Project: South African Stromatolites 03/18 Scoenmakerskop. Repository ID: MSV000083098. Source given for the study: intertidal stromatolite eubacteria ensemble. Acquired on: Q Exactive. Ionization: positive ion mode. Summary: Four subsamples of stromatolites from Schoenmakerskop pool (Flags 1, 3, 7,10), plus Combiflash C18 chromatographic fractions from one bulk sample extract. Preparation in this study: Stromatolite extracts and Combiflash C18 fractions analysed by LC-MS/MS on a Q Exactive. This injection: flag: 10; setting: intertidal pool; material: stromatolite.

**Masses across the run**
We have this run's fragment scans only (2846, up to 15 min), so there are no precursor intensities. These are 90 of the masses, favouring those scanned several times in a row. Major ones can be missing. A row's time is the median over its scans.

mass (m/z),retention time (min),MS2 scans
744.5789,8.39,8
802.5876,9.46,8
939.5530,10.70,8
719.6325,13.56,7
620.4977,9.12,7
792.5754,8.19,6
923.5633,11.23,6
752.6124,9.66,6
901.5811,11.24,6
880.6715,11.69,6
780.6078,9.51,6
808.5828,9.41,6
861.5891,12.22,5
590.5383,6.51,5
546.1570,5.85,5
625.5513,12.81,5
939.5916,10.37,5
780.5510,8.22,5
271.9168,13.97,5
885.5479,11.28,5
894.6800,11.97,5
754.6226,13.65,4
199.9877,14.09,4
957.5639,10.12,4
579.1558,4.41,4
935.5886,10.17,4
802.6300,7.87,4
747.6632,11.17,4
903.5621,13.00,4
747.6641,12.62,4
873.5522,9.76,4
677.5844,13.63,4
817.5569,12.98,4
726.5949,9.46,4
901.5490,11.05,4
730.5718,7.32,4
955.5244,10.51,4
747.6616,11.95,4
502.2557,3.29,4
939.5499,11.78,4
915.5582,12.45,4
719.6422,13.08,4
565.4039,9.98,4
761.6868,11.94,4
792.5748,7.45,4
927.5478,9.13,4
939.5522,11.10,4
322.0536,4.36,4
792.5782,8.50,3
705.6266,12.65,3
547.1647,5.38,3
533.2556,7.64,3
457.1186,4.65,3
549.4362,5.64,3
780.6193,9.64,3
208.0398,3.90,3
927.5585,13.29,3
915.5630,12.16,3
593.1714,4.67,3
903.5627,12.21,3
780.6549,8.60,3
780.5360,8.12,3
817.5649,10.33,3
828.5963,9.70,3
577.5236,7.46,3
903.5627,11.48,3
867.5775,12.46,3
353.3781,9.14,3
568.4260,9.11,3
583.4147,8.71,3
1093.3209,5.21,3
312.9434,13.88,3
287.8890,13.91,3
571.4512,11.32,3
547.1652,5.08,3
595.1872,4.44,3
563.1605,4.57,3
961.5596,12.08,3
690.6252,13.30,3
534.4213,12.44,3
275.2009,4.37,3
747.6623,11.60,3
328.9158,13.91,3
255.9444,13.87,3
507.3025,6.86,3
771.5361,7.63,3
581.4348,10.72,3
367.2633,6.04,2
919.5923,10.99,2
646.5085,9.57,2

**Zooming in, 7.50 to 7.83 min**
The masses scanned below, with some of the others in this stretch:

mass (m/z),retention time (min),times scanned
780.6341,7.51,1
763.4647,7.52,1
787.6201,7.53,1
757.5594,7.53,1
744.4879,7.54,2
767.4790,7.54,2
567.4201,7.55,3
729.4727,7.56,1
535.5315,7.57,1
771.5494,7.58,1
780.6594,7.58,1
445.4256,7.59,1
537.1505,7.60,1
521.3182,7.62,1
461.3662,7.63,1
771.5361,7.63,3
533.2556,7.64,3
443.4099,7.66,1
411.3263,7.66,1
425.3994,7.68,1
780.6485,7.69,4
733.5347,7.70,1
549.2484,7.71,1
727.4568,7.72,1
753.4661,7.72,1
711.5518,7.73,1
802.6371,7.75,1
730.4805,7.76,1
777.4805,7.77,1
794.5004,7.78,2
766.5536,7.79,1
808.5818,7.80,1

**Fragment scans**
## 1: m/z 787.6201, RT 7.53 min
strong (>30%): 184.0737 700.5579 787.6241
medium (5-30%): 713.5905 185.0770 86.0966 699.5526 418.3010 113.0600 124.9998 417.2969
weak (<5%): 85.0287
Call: Low-mass fragments fit 113.0600 C6H9O2+, 86.0966 C5H12N+. No formula scored well. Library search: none.

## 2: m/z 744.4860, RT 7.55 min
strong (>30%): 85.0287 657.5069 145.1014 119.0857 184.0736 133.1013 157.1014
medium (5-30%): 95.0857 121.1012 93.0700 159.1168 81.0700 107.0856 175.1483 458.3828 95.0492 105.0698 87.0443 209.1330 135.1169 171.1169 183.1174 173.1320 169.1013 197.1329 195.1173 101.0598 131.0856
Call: Low-mass fragments fit 173.1320 C13H17+, 171.1169 C13H15+, 169.1013 C13H13+, 159.1168 C12H15+, 157.1014 C12H13+, 145.1014 C11H13+, 135.1169 C10H15+, 133.1013 C10H13+, 131.0856 C10H11+, 121.1012 C9H13+, 119.0857 C9H11+, 107.0856 C8H11+, 105.0698 C8H9+, 101.0598 C5H9O2+, 95.0857 C7H11+, 95.0492 C6H7O+, 93.0700 C7H9+, 87.0443 C4H7O2+, 85.0287 C4H5O2+, 81.0700 C6H9+. No formula scored well. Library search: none.

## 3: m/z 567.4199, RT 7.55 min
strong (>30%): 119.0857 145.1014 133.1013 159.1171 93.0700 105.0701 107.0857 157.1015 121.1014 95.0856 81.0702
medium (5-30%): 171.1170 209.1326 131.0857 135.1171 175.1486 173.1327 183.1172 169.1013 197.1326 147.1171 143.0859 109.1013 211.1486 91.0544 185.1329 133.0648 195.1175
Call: Composition C40H55O2+; not identified further. (p = 1.00). Class: Prenol lipids.
Fragment ions: 81.0702 C6H9+ | 91.0544 C7H7+ | 93.0700 C7H9+ | 95.0856 C7H11+ | 105.0701 C8H9+ | 107.0857 C8H11+ | 109.1013 C8H13+ | 119.0857 C9H11+ | 121.1014 C9H13+ | 131.0857 C10H11+ | 133.0648 C9H9O+ | 133.1013 C10H13+ | 135.1171 C10H15+ | 143.0859 C11H11+ | 145.1014 C11H13+ | 147.1171 C11H15+ | 157.1015 C12H13+ | 159.1171 C12H15+ | 169.1013 C13H13+ | 171.1170 C13H15+ | 173.1327 C13H17+ | 175.1486 C13H19+ | 183.1172 C14H15+ | 185.1329 C14H17+ | 195.1175 C15H15+ | 197.1326 C15H17+ | 209.1326 C16H17+ | 211.1486 C16H19+

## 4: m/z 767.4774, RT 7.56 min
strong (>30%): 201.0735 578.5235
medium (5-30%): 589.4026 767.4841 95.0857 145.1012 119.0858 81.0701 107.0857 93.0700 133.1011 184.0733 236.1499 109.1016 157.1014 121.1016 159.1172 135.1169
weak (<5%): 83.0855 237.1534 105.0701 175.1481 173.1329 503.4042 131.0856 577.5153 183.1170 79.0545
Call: Low-mass fragments fit 159.1172 C12H15+, 157.1014 C12H13+, 145.1012 C11H13+, 135.1169 C10H15+, 133.1011 C10H13+, 121.1016 C9H13+, 119.0858 C9H11+, 109.1016 C8H13+, 107.0857 C8H11+, 95.0857 C7H11+, 93.0700 C7H9+, 81.0701 C6H9+. No formula scored well. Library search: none.

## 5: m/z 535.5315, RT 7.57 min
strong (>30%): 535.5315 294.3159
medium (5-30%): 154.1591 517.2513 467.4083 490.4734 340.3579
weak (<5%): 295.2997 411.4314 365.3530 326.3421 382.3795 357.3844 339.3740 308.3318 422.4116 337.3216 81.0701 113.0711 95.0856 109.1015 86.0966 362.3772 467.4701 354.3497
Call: Best ion formula, uncertain: C33H67N4O+. (p = 0.56).
Fragment ions: 154.1591 C10H20N+ | 294.3159 C20H40N+ | 295.2997 C20H39O+ | 308.3318 C21H42N+ | 326.3421 C21H44NO+ | 337.3216 C21H41N2O+ | 339.3740 C22H47N2+ | 340.3579 C22H46NO+ | 357.3844 C22H49N2O+ | 365.3530 C23H45N2O+ | 382.3795 C23H48N3O+ | 411.4314 C26H55N2O+ | 422.4116 C26H52N3O+ | 490.4734 C31H60N3O+ (C2H7N lost) | 535.5315 precursor

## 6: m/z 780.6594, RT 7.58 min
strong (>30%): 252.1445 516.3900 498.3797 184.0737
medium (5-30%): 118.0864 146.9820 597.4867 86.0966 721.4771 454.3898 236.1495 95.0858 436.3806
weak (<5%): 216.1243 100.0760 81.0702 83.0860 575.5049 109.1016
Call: Low-mass fragments fit 118.0864 C5H12NO2+, 95.0858 C7H11+, 86.0966 C5H12N+. No formula scored well. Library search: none.

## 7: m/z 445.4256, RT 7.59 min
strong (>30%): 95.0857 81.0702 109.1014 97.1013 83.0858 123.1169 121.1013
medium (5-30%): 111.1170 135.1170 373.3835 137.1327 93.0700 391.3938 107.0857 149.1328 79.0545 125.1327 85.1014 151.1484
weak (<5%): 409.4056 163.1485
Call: Likely formula C27H56O4 ([M+H]+, ion C27H57O4+). (p = 0.99). Class: Fatty Acyls.
Fragment ions: 79.0545 C6H7+ | 81.0702 C6H9+ | 83.0858 C6H11+ | 85.1014 C6H13+ | 93.0700 C7H9+ | 95.0857 C7H11+ | 97.1013 C7H13+ | 107.0857 C8H11+ | 109.1014 C8H13+ | 111.1170 C8H15+ | 121.1013 C9H13+ | 123.1169 C9H15+ | 125.1327 C9H17+ | 135.1170 C10H15+ | 137.1327 C10H17+ | 149.1328 C11H17+ | 151.1484 C11H19+ | 163.1485 C12H19+ | 373.3835 C27H49+ | 391.3938 C27H51O+ (3 H2O lost) | 409.4056 C27H53O2+ (2 H2O lost)

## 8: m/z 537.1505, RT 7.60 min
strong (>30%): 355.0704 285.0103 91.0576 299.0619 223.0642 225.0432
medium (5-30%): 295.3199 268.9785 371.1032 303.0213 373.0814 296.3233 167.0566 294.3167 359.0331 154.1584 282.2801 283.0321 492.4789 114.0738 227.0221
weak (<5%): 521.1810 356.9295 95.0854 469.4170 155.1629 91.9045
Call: Reads as siloxane background ion. (p = 0.95)

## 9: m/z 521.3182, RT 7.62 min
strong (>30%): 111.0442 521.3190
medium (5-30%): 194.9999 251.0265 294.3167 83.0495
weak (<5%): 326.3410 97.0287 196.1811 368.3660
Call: Low-mass fragments fit 111.0442 C6H7O2+, 83.0495 C5H7O+. No formula scored well. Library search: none.

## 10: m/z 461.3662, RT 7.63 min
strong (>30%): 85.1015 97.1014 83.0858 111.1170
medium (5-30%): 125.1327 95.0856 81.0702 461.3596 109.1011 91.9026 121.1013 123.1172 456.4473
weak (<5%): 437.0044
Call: Tentative formulas, best first: C26H53O4S+ 0.53. Top candidate: [M+H]+ of C26H52O4S. Assuming C26H53O4S+: assigned product ions: 125.1327 C9H17+, 123.1172 C9H15+, 121.1013 C9H13+, 111.1170 C8H15+, 109.1011 C8H13+, 97.1014 C7H13+, 95.0856 C7H11+, 85.1015 C6H13+, 83.0858 C6H11+, 81.0702 C6H9+. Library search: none.

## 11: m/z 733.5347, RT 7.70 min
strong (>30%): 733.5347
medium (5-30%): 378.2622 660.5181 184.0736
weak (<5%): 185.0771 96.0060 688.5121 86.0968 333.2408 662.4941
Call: Tentative formulas, best first: C40H74N2NaO8+ 0.10. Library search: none.

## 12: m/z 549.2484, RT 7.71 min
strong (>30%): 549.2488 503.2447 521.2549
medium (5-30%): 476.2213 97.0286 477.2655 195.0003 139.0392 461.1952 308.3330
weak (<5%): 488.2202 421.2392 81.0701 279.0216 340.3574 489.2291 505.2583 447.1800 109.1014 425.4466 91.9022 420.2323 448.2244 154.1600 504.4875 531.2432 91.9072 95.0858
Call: Best ion formula, uncertain: C33H33N4O4+. A better scan would help confirm this. (p = 0.63).
Ranked candidates for C33H32N4O4 [M+H]+: C=Cc1c(C)c2cc3nc4c5c6nc(cc7[nH]c(cc1[nH]2)c(C)c7CC)C(C)=C6C(=O)OC5(O)C(=O)CCC4C3C (19%) | other (81%)
Fragment ions: 81.0701 C6H9+ | 97.0286 C5H5O2+ | 109.1014 C8H13+ | 139.0392 C7H7O3+ | 154.1600 C10H20N+ | 420.2323 C30H30NO+ | 447.1800 C28H23N4O2+ | 477.2655 C31H33N4O+ (C2O3 lost) | 489.2291 C31H29N4O2+ (C2H4O2 lost) | 503.2447 C32H31N4O2+ (CH2O2 lost) | 505.2583 C32H33N4O2+ (CO2 lost) | 521.2549 C32H33N4O3+ (CO lost) | 549.2488 precursor

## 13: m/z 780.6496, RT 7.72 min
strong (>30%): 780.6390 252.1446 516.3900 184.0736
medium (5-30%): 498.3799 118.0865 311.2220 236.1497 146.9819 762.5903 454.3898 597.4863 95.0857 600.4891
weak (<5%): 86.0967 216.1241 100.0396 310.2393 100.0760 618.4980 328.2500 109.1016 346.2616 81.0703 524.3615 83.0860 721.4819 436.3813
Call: Low-mass fragments fit 118.0865 C5H12NO2+, 109.1016 C8H13+, 100.0760 C5H10NO+, 100.0396 C4H6NO2+, 95.0857 C7H11+, 86.0967 C5H12N+, 81.0703 C6H9+. No formula scored well. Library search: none.

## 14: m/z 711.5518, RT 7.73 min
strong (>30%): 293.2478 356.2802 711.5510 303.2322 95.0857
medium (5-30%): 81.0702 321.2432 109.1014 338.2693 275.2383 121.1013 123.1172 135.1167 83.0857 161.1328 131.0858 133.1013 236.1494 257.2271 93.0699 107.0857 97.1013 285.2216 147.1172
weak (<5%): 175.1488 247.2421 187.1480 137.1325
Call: Possibly a dimer of the ion at 356.2802. Tentative formulas, best first: C40H75N2O8+ 0.85. Top candidate: [M+H]+ of C40H74N2O8. Assuming C40H75N2O8+: fragment formulas: 356.2802 C20H38NO4+, 338.2693 C20H36NO3+, 321.2432 C20H33O3+, 303.2322 C20H31O2+, 293.2478 C19H33O2+, 285.2216 C20H29O+, 275.2383 C19H31O+, 257.2271 C19H29+, 247.2421 C18H31+, 236.1494 C10H22NO5+, 187.1480 C14H19+, 175.1488 C13H19+, 161.1328 C12H17+, 147.1172 C11H15+, 137.1325 C10H17+, 135.1167 C10H15+, 133.1013 C10H13+, 131.0858 C10H11+, 123.1172 C9H15+, 121.1013 C9H13+, 109.1014 C8H13+, 107.0857 C8H11+, 97.1013 C7H13+, 95.0857 C7H11+, 93.0699 C7H9+, 83.0857 C6H11+, 81.0702 C6H9+. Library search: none.

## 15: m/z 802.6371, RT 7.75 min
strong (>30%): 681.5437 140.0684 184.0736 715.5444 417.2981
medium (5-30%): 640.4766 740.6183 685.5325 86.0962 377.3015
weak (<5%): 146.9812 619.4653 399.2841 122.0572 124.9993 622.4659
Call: Tentatively the lipid PC 37:1 (C45H88NO8P, [M+H]+).

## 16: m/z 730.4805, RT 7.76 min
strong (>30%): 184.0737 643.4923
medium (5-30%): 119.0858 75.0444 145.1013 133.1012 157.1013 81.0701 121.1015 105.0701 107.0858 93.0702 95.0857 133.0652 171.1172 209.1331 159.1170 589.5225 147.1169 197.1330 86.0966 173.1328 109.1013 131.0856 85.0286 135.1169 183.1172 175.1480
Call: Low-mass fragments fit 173.1328 C13H17+, 171.1172 C13H15+, 159.1170 C12H15+, 157.1013 C12H13+, 147.1169 C11H15+, 145.1013 C11H13+, 135.1169 C10H15+, 133.1012 C10H13+, 131.0856 C10H11+, 121.1015 C9H13+, 119.0858 C9H11+, 109.1013 C8H13+, 107.0858 C8H11+, 105.0701 C8H9+, 95.0857 C7H11+, 93.0702 C7H9+, 86.0966 C5H12N+, 85.0286 C4H5O2+, 81.0701 C6H9+, 75.0444 C3H7O2+. Tentative formulas, best first: C42H69NO7P+ 0.30. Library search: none.

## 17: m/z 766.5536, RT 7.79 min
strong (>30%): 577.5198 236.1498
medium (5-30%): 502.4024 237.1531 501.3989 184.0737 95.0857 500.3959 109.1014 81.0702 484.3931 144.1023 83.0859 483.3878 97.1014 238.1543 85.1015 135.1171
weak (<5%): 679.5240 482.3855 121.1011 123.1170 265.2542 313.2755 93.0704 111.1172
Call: Low-mass fragments fit 144.1023 C7H14NO2+, 135.1171 C10H15+, 109.1014 C8H13+, 97.1014 C7H13+, 95.0857 C7H11+, 85.1015 C6H13+, 83.0859 C6H11+, 81.0702 C6H9+. No formula scored well. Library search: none.

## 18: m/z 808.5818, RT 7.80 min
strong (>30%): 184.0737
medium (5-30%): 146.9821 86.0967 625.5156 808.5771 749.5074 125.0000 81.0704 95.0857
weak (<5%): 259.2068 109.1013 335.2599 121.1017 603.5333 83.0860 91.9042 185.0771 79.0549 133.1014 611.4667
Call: Best ion formula, uncertain: C44H84NNaO8P+. (p = 0.72). Class: Glycerophospholipids. A better scan would help confirm this.
Fragment ions: 81.0704 C6H9+ | 86.0967 C5H12N+ | 95.0857 C7H11+ | 109.1013 C8H13+ | 121.1017 C9H13+ | 146.9821 C2H5NaO4P+ | 259.2068 C18H27O+ | 335.2599 C21H35O3+ | 749.5074 C41H75NaO8P+ (C3H9N lost) | 808.5771 precursor

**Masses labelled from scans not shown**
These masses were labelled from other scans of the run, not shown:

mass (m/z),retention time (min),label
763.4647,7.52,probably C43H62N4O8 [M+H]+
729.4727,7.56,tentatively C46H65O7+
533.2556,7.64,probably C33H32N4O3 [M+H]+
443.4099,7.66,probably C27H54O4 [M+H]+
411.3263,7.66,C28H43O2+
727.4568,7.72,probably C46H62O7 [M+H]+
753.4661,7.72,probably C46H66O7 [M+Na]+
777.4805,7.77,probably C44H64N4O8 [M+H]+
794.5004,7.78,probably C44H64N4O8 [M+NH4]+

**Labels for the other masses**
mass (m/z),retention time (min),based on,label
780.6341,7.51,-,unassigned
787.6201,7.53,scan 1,unassigned
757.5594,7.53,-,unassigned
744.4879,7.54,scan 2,unassigned
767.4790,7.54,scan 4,unassigned
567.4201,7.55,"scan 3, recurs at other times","C40H55O2+ (perhaps background, or a peak's tail)"
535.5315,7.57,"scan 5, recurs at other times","tentatively C33H67N4O+ (perhaps background, or a peak's tail)"
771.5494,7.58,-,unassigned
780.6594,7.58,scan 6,unassigned
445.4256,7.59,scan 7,probably C27H56O4 [M+H]+
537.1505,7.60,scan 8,probably a siloxane background ion
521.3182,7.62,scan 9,unassigned
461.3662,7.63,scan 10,unassigned
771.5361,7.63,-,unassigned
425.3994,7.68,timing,probably [M+H-H2O]+ of the molecule that gives 443.4099 (C27H54O4)
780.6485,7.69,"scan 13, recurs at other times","unassigned (perhaps background, or a peak's tail)"
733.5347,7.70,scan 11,unassigned
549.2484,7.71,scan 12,tentatively C33H33N4O4+
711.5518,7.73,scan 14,unassigned
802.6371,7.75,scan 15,"tentatively PC 37:1, C45H88NO8P [M+H]+"
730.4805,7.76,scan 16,unassigned
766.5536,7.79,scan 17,unassigned
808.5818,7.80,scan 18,tentatively C44H84NNaO8P+

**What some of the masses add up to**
- At 7.66 min, 2 masses probably come from one molecule, C27H54O4: 443.4099 [M+H]+ and 425.3994 [M+H-H2O]+.